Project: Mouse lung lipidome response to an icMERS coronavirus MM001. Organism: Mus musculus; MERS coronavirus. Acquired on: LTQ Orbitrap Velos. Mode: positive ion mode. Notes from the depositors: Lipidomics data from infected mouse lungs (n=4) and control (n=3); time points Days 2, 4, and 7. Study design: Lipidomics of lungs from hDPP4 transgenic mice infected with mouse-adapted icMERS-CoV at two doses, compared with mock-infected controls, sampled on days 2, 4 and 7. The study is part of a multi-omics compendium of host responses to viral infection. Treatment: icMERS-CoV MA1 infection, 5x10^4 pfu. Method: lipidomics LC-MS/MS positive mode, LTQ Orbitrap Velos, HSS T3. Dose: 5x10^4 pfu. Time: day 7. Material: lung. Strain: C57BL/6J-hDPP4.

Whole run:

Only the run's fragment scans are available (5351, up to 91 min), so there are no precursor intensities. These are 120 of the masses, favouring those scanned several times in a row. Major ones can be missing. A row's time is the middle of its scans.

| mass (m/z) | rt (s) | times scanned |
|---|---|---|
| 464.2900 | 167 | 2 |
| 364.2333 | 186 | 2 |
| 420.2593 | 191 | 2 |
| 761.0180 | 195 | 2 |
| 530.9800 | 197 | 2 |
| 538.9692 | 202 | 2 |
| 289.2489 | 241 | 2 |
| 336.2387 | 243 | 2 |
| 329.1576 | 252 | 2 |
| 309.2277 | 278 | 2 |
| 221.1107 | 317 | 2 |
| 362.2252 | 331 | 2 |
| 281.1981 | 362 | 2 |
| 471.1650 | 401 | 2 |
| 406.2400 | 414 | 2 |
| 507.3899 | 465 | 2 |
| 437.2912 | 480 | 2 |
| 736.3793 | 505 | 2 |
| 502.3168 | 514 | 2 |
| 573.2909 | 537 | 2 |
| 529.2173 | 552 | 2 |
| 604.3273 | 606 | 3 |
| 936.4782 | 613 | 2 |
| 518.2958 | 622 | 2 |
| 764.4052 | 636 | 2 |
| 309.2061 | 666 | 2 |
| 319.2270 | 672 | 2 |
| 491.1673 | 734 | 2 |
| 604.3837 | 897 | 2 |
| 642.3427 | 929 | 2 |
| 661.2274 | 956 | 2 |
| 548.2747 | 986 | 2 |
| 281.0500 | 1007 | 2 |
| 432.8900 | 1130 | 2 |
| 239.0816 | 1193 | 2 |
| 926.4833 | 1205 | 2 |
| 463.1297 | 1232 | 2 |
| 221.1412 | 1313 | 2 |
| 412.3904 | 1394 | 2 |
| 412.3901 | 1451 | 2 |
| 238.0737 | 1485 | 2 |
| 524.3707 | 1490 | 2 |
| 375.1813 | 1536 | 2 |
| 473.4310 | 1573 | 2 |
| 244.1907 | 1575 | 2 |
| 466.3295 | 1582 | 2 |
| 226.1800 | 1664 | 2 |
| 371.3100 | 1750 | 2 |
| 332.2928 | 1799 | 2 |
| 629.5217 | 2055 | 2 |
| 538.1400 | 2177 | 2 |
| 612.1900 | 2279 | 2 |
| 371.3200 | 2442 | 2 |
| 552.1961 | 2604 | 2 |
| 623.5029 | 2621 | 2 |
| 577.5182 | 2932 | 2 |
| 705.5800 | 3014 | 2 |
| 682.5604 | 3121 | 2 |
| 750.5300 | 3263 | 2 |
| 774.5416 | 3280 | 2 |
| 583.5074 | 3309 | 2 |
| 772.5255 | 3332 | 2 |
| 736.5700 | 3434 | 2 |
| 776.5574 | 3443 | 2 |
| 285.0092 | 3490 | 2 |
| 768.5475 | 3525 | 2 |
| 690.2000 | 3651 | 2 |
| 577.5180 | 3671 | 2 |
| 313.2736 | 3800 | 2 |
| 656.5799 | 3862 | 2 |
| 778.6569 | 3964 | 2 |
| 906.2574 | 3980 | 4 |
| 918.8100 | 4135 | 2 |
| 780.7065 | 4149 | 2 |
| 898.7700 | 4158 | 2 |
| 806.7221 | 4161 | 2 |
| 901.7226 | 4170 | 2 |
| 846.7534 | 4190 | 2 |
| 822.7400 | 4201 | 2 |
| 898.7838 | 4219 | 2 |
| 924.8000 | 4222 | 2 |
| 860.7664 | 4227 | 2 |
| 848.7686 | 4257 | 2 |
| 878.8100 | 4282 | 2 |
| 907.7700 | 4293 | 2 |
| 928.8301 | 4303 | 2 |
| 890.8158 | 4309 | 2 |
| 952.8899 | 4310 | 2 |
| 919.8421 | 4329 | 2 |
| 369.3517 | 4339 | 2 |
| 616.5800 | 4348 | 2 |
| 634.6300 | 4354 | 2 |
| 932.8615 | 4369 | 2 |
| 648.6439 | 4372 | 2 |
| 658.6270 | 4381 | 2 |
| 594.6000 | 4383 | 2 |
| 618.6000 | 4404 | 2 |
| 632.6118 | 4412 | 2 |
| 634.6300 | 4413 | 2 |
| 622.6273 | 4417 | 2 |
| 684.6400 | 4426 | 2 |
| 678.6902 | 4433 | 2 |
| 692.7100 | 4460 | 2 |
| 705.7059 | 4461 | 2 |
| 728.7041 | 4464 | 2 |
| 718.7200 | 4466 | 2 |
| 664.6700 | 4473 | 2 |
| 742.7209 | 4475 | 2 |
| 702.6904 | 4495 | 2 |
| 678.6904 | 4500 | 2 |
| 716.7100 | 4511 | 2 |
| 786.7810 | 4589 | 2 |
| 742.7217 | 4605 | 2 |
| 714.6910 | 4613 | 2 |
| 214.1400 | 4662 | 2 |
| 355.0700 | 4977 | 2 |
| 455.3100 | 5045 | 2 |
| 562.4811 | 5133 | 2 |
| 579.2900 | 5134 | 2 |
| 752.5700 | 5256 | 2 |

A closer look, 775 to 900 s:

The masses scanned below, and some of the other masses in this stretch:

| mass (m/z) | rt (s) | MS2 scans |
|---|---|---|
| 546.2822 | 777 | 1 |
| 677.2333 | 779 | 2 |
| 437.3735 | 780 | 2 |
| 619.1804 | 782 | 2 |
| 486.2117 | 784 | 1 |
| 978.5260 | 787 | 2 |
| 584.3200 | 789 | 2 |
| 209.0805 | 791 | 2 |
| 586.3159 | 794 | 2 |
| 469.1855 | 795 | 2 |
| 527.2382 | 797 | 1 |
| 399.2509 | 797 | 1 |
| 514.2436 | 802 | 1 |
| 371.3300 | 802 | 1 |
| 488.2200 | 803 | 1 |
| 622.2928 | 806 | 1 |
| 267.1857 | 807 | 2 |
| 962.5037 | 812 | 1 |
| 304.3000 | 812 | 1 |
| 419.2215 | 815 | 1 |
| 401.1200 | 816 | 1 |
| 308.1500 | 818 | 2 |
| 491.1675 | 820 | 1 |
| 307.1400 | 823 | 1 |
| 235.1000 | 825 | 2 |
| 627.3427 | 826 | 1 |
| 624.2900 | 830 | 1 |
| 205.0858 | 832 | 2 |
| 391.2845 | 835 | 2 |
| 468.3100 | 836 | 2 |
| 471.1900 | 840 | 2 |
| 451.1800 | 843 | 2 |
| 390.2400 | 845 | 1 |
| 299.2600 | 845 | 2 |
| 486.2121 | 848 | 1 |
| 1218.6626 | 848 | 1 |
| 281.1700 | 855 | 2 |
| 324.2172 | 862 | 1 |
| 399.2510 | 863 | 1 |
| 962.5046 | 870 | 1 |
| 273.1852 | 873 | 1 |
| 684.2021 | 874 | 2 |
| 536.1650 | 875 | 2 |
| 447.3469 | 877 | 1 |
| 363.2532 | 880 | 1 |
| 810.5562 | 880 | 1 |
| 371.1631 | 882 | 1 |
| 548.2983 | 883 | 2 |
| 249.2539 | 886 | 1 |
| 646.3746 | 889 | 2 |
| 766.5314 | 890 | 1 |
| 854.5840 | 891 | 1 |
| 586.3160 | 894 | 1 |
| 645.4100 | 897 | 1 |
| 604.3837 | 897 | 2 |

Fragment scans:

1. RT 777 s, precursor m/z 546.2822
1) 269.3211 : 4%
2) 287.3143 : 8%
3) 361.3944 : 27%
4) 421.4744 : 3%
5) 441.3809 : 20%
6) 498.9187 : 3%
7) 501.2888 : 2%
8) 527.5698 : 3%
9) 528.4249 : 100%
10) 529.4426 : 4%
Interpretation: Ion formula probably C26H45NO9P+. A better scan would help confirm this. Much of the strong signal is not assigned to this ion.

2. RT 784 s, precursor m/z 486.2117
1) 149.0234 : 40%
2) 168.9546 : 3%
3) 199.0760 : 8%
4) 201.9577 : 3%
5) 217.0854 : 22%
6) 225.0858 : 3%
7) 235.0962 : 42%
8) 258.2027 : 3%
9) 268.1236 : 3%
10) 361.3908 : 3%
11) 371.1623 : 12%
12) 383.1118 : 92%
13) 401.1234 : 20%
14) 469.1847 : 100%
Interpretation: C26H32NO8+; most likely C26H28O8 as [M+NH4]+. No structure assigned.
Annotated peaks: 149.0234 C8H5O3+; 199.0760 C13H11O2+; 217.0854 C13H13O3+; 235.0962 C13H15O4+; 371.1623 C25H23O3+; 383.1118 C21H19O7+; 401.1234 C21H21O8+ loss of C5H11N; 469.1847 C26H29O8+ loss of NH3
Ranked candidates for C26H28O8 [M+NH4]+: 12% CC1(C)COC(=O)c2ccc(cc2)C(=O)OCC(C)(C)COC(=O)c2ccc(cc2)C(=O)OC1; 12% CC1(C)COC(=O)c2cccc(c2)C(=O)OCC(C)(C)COC(=O)c2cccc(c2)C(=O)OC1; 12% CC1(C)COC(=O)c2ccccc2C(=O)OCC(C)(C)COC(=O)c2ccccc2C(=O)OC1; 4% O=C1OCCCCCOC(=O)c2ccc(cc2)C(=O)OCCCCCOC(=O)c2ccc1cc2; 60% none of these

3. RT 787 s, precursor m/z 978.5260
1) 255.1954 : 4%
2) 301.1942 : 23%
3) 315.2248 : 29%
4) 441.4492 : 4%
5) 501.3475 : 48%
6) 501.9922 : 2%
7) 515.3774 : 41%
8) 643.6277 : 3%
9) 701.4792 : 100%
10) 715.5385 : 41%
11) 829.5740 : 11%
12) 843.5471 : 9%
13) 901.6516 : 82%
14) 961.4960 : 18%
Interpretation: Ion formula probably C47H80NO20+.
Annotated peaks: 301.1942 C23H25+; 501.3475 C30H47NO5+•; 515.3774 C35H49NO2+•; 843.5471 C45H79O14+; 961.4960 C47H77O20+ loss of NH3

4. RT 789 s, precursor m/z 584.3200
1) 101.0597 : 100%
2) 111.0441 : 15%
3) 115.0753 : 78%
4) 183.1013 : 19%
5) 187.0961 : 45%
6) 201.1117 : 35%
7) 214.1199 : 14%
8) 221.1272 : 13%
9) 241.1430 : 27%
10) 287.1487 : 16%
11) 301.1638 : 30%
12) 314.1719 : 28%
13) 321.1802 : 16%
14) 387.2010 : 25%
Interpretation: Candidate ion formulas, none certain: C33H46NO8+, score 0.14.

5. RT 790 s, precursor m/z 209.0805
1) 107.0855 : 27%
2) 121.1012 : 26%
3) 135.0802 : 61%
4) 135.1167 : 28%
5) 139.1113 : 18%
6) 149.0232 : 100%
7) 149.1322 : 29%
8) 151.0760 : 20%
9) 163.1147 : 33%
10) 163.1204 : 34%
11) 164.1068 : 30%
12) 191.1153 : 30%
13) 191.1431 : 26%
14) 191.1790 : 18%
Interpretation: Ion formula C11H13O4+; adduct and structure open.
Annotated peaks: 107.0855 C8H11+; 121.1012 C9H13+ loss of C2O4; 135.0802 C9H11O+ loss of C2H2O3; 149.0232 C8H5O3+ loss of C3H8O; 151.0760 C9H11O2+ loss of C2H2O2

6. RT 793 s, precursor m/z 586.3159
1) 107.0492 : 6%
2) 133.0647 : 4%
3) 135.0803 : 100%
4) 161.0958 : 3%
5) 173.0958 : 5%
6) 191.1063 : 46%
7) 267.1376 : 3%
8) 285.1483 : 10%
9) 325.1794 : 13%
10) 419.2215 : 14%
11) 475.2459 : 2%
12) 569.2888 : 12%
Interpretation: C36H44NO6+; most likely C36H40O6 as [M+NH4]+. No structure assigned.
Annotated peaks: 107.0492 C7H7O+; 133.0647 C9H9O+; 135.0803 C9H11O+; 173.0958 C12H13O+; 191.1063 C12H15O2+; 285.1483 C18H21O3+; 325.1794 C21H25O3+; 419.2215 C27H31O4+; 569.2888 C36H41O6+ loss of NH3
Ranked candidates for C36H40O6 [M+NH4]+: 22% CC(C)(c1ccc(O)cc1)c1ccc(OCC(O)COc2ccc(C(C)(C)c3ccc(OCC4CO4)cc3)cc2)cc1; 22% CC1(C)c2ccc(cc2)OCC(O)COc2ccc(cc2)C(C)(C)c2ccc(cc2)OCC(O)COc2ccc1cc2; 56% none of these

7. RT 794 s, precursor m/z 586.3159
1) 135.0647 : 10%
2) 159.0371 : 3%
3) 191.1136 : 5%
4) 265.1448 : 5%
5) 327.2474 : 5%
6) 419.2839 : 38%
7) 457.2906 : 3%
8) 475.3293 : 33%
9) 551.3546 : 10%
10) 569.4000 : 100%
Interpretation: Ion formula C36H44NO6+; adduct and structure open. A better scan would help confirm this. Much of the strong signal is not assigned to this ion.

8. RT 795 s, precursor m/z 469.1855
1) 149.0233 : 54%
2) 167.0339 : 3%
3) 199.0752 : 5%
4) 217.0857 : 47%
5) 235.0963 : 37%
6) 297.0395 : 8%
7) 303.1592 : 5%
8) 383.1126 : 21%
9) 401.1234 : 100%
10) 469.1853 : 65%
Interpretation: Ion formula probably C26H29O8+.
Annotated peaks: 149.0233 C8H5O3+; 199.0752 C13H11O2+; 217.0857 C13H13O3+; 235.0963 C13H15O4+; 297.0395 C16H9O6+; 303.1592 C18H23O4+; 383.1126 C21H19O7+ loss of C5H10O; 401.1234 C21H21O8+ loss of C5H8; 469.1853 precursor

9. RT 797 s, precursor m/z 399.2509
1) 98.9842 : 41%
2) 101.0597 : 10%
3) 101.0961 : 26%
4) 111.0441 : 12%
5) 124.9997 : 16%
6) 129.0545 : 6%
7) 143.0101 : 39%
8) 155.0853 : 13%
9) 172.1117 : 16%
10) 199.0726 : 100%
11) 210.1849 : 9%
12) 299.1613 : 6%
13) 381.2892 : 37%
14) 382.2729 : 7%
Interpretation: [M+H]+ of C18H39O7P; probably Tri(butoxyethyl)phosphate, CCCCOCCOP(=O)(OCCOCCCC)OCCOCCCC or a near isomer. Likely class: Organic phosphoric acids and derivatives.
Annotated peaks: 98.9842 H4O4P+; 101.0597 C5H9O2+; 101.0961 C6H13O+; 111.0441 C6H7O2+; 124.9997 C2H6O4P+; 129.0545 C6H9O3+; 143.0101 C2H8O5P+; 155.0853 C12H11+; 199.0726 C6H16O5P+; 299.1613 C12H28O6P+
Ranked candidates for C18H39O7P [M+H]+: 42% Tri(butoxyethyl)phosphate, CCCCOCCOP(=O)(OCCOCCCC)OCCOCCCC; 58% none of these

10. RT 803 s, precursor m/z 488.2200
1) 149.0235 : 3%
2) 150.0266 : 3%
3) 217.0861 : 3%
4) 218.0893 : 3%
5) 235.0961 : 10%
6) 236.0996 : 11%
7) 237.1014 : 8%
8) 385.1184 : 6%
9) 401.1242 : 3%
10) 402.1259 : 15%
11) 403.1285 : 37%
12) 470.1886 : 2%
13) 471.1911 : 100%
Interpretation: Candidate ion formulas, none certain: C26H32F2N3O2S+, score 0.20.

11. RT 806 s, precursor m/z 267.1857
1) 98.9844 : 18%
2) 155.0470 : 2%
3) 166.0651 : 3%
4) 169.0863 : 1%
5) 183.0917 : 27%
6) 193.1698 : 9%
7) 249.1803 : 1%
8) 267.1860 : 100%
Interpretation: C18H23N2+; most likely C18H22N2 as [M+H]+. No structure assigned.
Annotated peaks: 166.0651 C12H8N+; 183.0917 C12H11N2+ loss of C6H12; 267.1860 precursor

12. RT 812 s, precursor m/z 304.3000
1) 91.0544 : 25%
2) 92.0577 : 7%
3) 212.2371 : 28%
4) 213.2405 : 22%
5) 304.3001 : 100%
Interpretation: Benzododecinium, CCCCCCCCCCCC[N+](C)(C)Cc1ccccc1 or a close isomer (C21H38N, [M]+).
Annotated peaks: 91.0544 C7H7+; 212.2371 C14H30N+ loss of C7H8; 304.3001 precursor

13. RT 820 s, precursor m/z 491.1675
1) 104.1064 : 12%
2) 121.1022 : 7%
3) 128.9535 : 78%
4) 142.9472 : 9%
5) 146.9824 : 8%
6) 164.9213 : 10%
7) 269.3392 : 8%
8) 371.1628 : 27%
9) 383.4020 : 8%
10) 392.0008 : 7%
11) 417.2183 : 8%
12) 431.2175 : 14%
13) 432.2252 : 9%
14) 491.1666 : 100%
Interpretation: Ion formula probably C26H28NaO8+. This ion alone may not settle the call.

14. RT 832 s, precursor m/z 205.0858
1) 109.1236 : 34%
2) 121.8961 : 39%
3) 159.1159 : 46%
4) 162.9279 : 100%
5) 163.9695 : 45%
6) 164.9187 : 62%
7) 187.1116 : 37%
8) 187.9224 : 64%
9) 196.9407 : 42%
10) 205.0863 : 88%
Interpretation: Ion formula C12H13O3+; adduct and structure open. A better scan would help confirm this.

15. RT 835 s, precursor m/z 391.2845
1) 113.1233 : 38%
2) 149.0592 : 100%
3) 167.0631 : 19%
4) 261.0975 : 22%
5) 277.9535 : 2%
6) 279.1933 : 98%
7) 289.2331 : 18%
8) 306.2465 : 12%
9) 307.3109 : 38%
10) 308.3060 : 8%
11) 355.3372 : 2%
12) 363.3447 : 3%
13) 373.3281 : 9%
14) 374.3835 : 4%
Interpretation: Ion formula probably C24H39O4+.

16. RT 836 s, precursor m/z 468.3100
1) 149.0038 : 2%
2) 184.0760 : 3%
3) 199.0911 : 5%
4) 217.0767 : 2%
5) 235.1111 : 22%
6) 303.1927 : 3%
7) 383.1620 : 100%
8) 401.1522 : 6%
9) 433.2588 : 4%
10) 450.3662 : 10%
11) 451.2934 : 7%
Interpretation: Ion formula C22H47NO7P+; adduct and structure open. A better scan would help confirm this. Much of the strong signal is not assigned to this ion.

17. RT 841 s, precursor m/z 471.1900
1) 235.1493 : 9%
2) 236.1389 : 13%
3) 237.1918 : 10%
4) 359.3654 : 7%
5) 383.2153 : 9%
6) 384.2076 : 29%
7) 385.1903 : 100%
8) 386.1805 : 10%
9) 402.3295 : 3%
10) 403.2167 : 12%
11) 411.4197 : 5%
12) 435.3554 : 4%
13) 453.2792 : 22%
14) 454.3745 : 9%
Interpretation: Ion formula probably C28H27N2O5+.
Annotated peaks: 235.1493 C18H19+; 385.1903 C25H25N2O2+ loss of C3H2O3
Ranked candidates for C28H26N2O5 [M+H]+: 10% imiglitazar, Cc1oc(-c2ccccc2)nc1COc1ccc(CON=C(CCC(=O)O)c2ccccc2)cc1; 90% none of these

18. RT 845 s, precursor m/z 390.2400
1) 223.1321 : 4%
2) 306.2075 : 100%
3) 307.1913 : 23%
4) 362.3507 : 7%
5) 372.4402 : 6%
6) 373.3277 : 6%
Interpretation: Candidate ion formulas, none certain: C19H37NO5P+, score 0.12.

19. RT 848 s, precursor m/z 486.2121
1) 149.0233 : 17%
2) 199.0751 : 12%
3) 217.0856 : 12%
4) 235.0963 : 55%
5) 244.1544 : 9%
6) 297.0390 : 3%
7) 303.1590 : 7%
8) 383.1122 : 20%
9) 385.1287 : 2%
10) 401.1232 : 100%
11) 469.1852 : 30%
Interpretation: Ion formula probably C26H32NO8+.
Annotated peaks: 149.0233 C8H5O3+; 199.0751 C13H11O2+; 217.0856 C13H13O3+; 235.0963 C13H15O4+; 244.1544 C12H22NO4+; 303.1590 C18H23O4+; 383.1122 C21H19O7+; 401.1232 C21H21O8+ loss of C5H11N; 469.1852 C26H29O8+ loss of NH3

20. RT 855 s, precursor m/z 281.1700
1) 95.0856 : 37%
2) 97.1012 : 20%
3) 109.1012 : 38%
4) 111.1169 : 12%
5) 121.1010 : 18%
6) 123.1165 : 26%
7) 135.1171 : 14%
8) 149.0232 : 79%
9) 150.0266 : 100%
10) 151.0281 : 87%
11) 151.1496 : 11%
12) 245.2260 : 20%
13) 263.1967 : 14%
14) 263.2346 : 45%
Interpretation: Ion formula probably C14H26NaO4+. This spectrum alone may not be enough to confirm it.

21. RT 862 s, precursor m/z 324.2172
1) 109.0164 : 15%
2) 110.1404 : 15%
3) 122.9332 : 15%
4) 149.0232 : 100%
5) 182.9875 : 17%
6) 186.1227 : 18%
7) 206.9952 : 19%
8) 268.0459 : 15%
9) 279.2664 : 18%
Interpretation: Ion formula probably C18H30NO4+.

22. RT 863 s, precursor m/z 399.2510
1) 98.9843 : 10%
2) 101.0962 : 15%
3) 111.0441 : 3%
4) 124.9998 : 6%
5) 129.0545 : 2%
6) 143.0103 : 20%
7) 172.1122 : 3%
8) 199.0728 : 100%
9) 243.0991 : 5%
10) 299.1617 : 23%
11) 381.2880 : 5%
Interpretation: [M+H]+ of C18H39O7P. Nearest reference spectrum Tri(butoxyethyl)phosphate, CCCCOCCOP(=O)(OCCOCCCC)OCCOCCCC; the fit is partial, so an isomer is as likely.
Annotated peaks: 98.9843 H4O4P+; 101.0962 C6H13O+; 124.9998 C2H6O4P+; 143.0103 C2H8O5P+; 199.0728 C6H16O5P+; 243.0991 C8H20O6P+; 299.1617 C12H28O6P+

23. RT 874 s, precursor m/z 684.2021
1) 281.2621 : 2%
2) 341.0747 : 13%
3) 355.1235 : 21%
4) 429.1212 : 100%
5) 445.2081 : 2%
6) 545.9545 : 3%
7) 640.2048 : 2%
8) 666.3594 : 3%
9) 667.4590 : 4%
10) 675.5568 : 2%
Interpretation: Reads as siloxane background ion. A better scan would help confirm this.

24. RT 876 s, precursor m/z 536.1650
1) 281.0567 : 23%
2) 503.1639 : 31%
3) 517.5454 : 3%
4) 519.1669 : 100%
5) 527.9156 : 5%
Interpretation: Reads as siloxane background ion. A better scan would help confirm this.

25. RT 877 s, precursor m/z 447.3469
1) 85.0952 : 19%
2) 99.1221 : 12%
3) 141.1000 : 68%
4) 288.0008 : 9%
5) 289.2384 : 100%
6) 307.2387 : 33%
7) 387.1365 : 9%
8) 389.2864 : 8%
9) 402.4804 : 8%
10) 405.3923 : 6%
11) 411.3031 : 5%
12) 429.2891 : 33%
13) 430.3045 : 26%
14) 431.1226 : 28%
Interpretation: Ion formula probably C28H47O4+.

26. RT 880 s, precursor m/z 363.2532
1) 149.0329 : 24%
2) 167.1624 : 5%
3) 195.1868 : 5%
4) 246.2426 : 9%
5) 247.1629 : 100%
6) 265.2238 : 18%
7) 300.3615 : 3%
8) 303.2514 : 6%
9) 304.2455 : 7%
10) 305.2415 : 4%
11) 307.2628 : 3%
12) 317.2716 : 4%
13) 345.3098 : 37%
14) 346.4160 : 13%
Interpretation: Ion formula probably C22H35O4+. Much of the strong signal is not assigned to this ion.

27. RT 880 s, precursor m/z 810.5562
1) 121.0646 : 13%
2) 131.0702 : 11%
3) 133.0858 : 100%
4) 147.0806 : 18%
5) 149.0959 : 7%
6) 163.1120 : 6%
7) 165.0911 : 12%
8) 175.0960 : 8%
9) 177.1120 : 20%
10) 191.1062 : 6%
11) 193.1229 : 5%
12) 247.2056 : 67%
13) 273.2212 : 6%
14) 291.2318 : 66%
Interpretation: [M+NH4]+ of C41H76O14; a weak lead is CCCCCCCCCc1ccc(OCCOCCOCCOCCOCCOCCOCCOCCOCCOCCOCCOCCOCCO)cc1 or something close to it. Likely class: Phenol ethers.
Annotated peaks: 121.0646 C8H9O+; 131.0702 C6H11O3+; 133.0858 C6H13O3+; 147.0806 C10H11O+; 149.0959 C10H13O+; 163.1120 C11H15O+; 165.0911 C10H13O2+; 175.0960 C8H15O4+; 177.1120 C8H17O4+; 191.1062 C12H15O2+; 193.1229 C12H17O2+; 247.2056 C17H27O+; 273.2212 C19H29O+; 291.2318 C19H31O2+
Ranked candidates for C41H76O14 [M+NH4]+: 22% CCCCCCCCCc1ccc(OCCOCCOCCOCCOCCOCCOCCOCCOCCOCCOCCOCCOCCO)cc1; 6% CCC(C)CCC(CC)c1ccc(OCCOCCOCCOCCOCCOCCOCCOCCOCCOCCOCCOCCOCCO)cc1; 5% CCCCCCC(C)(C)c1ccc(OCCOCCOCCOCCOCCOCCOCCOCCOCCOCCOCCOCCOCCO)cc1; 4% CCCCCC(C)(CC)c1ccc(OCCOCCOCCOCCOCCOCCOCCOCCOCCOCCOCCOCCOCCO)cc1; 63% none of these

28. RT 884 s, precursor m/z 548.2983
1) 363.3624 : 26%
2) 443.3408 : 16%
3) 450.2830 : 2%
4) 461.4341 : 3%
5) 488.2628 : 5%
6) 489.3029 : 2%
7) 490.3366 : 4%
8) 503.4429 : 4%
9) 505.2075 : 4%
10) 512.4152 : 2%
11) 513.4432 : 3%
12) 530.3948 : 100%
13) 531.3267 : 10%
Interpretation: Ion formula C26H47NO9P+; adduct and structure open. A better scan would help confirm this. Much of the strong signal is not assigned to this ion.

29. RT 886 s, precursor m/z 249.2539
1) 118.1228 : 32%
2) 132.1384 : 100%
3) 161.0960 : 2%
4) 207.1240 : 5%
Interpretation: Fragments with one fitting formula: 132.1384 C7H18NO+, 118.1228 C6H16NO+.

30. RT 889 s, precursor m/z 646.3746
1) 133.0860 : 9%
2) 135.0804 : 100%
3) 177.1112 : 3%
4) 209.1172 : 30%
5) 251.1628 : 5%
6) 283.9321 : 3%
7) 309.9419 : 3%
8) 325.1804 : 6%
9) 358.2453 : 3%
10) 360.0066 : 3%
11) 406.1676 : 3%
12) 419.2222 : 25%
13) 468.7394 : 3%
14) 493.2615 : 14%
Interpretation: C39H52NO7+; most likely C39H48O7 as [M+NH4]+. No structure assigned. Likely class: Benzene and substituted derivatives.
Annotated peaks: 135.0804 C9H11O+; 209.1172 C12H17O3+; 251.1628 C15H23O3+; 325.1804 C21H25O3+; 419.2222 C27H31O4+; 493.2615 C30H37O6+
Ranked candidates for C39H48O7 [M+NH4]+: 14% CC(C)OCC(O)COc1ccc(C(C)(C)c2ccc(OCC(O)COc3ccc(C(C)(C)c4ccc(O)cc4)cc3)cc2)cc1 (in silico); 4% CC(C)Oc1ccc(C(C)(C)c2ccc(OCC(O)COc3ccc(C(C)(C)c4ccc(OCC(O)CO)cc4)cc3)cc2)cc1 (in silico); 82% none of these

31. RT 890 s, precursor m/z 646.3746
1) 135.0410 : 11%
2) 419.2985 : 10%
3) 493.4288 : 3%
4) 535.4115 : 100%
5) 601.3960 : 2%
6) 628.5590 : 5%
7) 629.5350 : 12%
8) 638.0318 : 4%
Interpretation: Ion formula C39H52NO7+; adduct and structure open. A better scan would help confirm this. Much of the strong signal is not assigned to this ion.

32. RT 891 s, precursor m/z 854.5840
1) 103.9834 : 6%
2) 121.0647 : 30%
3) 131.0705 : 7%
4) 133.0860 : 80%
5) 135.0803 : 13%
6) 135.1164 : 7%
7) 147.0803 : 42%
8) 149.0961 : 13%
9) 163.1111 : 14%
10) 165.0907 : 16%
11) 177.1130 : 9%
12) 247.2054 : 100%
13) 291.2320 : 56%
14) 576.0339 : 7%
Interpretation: [M+NH4]+ of C43H80O15; a weak lead is CCCCCCCCCc1ccc(OCCOCCOCCOCCOCCOCCOCCOCCOCCOCCOCCOCCOCCOCCO)cc1 or something close to it.
Annotated peaks: 121.0647 C8H9O+; 131.0705 C6H11O3+; 133.0860 C6H13O3+; 135.0803 C9H11O+; 135.1164 C10H15+; 147.0803 C10H11O+; 149.0961 C10H13O+; 163.1111 C11H15O+; 165.0907 C10H13O2+; 177.1130 C8H17O4+; 247.2054 C17H27O+; 291.2320 C19H31O2+
Ranked candidates for C43H80O15 [M+NH4]+: 23% CCCCCCCCCc1ccc(OCCOCCOCCOCCOCCOCCOCCOCCOCCOCCOCCOCCOCCOCCO)cc1; 4% CCC(C)CCC(CC)c1ccc(OCCOCCOCCOCCOCCOCCOCCOCCOCCOCCOCCOCCOCCOCCO)cc1; 3% CCCCCCC(C)(C)c1ccc(OCCOCCOCCOCCOCCOCCOCCOCCOCCOCCOCCOCCOCCOCCO)cc1; 70% none of these

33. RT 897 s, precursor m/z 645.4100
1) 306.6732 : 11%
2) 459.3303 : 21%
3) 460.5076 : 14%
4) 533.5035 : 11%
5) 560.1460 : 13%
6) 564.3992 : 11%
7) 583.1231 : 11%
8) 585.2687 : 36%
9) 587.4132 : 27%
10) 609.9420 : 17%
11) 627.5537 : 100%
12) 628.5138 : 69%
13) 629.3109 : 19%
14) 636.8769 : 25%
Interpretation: Ion formula C36H57N2O8+; adduct and structure open. This ion alone may not settle the call. Much of the strong signal is not assigned to this ion.

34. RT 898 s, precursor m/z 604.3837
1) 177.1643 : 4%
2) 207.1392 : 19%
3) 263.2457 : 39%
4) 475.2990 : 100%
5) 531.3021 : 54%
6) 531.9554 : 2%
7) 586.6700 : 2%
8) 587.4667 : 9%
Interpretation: Ion formula C34H54NO8+; adduct and structure open. A better scan would help confirm this. Much of the strong signal is not assigned to this ion.

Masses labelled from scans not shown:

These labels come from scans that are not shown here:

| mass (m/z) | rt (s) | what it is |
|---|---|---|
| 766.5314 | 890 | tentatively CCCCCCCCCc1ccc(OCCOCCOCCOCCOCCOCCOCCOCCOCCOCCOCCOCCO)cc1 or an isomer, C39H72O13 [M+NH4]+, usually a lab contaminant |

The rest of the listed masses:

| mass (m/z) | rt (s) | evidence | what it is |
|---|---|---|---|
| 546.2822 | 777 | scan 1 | tentatively C26H45NO9P+ (the spectrum may be mixed) |
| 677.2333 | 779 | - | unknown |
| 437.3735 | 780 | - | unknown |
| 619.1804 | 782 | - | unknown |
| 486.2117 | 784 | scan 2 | probably C26H28O8 [M+NH4]+ |
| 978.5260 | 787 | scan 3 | tentatively C47H80NO20+ |
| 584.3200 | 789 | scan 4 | unknown |
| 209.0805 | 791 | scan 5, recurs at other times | C11H13O4+ (perhaps background, or a peak's tail) |
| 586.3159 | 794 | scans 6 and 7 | probably C36H40O6 [M+NH4]+ |
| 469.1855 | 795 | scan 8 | tentatively C26H29O8+ |
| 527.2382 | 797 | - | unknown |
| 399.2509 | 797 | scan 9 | likely Tri(butoxyethyl)phosphate or an isomer, C18H39O7P [M+H]+, usually a lab contaminant |
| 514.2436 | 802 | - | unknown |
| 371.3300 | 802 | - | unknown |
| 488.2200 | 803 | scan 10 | unknown |
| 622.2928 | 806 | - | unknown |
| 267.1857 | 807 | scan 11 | probably C18H22N2 [M+H]+ |
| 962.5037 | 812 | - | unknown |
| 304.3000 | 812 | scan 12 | Benzododecinium or an isomer, C21H38N [M]+, usually a lab contaminant |
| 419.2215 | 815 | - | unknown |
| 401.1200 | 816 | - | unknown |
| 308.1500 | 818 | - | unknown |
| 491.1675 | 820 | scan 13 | tentatively C26H28NaO8+ |
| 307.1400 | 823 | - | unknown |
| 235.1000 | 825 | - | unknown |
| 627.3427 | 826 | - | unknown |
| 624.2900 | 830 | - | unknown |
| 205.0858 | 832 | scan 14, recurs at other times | probably C12H13O3+ (perhaps background, or a peak's tail) |
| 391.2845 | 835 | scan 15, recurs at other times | tentatively C24H39O4+ (perhaps background, or a peak's tail) |
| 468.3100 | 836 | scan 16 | probably C22H47NO7P+ (the spectrum may be mixed) |
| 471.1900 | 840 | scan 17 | tentatively C28H27N2O5+ |
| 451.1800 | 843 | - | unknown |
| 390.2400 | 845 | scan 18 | unknown |
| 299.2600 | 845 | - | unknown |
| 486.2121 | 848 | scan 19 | tentatively C26H32NO8+ |
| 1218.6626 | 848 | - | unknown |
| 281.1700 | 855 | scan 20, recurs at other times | tentatively C14H26NaO4+ (perhaps background, or a peak's tail) |
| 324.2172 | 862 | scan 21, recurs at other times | tentatively C18H30NO4+ (perhaps background, or a peak's tail) |
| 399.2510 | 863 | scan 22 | tentatively Tri(butoxyethyl)phosphate or an isomer, C18H39O7P [M+H]+, usually a lab contaminant |
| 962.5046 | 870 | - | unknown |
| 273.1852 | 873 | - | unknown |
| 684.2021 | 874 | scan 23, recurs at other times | probably a siloxane background ion (perhaps background, or a peak's tail) |
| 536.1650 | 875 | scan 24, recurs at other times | probably a siloxane background ion (perhaps background, or a peak's tail) |
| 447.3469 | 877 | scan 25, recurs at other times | tentatively C28H47O4+ (perhaps background, or a peak's tail) |
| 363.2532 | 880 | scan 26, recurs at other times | tentatively C22H35O4+ (the spectrum may be mixed) (perhaps background, or a peak's tail) |
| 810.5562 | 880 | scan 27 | tentatively CCCCCCCCCc1ccc(OCCOCCOCCOCCOCCOCCOCCOCCOCCOCCOCCOCCOCCO)cc1 or an isomer, C41H76O14 [M+NH4]+, usually a lab contaminant |
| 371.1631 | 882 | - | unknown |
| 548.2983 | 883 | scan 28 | probably C26H47NO9P+ (the spectrum may be mixed) |
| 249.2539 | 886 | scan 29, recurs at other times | unknown (perhaps background, or a peak's tail) |
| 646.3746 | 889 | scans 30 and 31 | probably C39H48O7 [M+NH4]+ |
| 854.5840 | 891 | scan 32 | tentatively CCCCCCCCCc1ccc(OCCOCCOCCOCCOCCOCCOCCOCCOCCOCCOCCOCCOCCOCCO)cc1 or an isomer, C43H80O15 [M+NH4]+, usually a lab contaminant |
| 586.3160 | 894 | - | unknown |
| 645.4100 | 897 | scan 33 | probably C36H57N2O8+ (the spectrum may be mixed) |
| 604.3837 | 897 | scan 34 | probably C34H54NO8+ (the spectrum may be mixed) |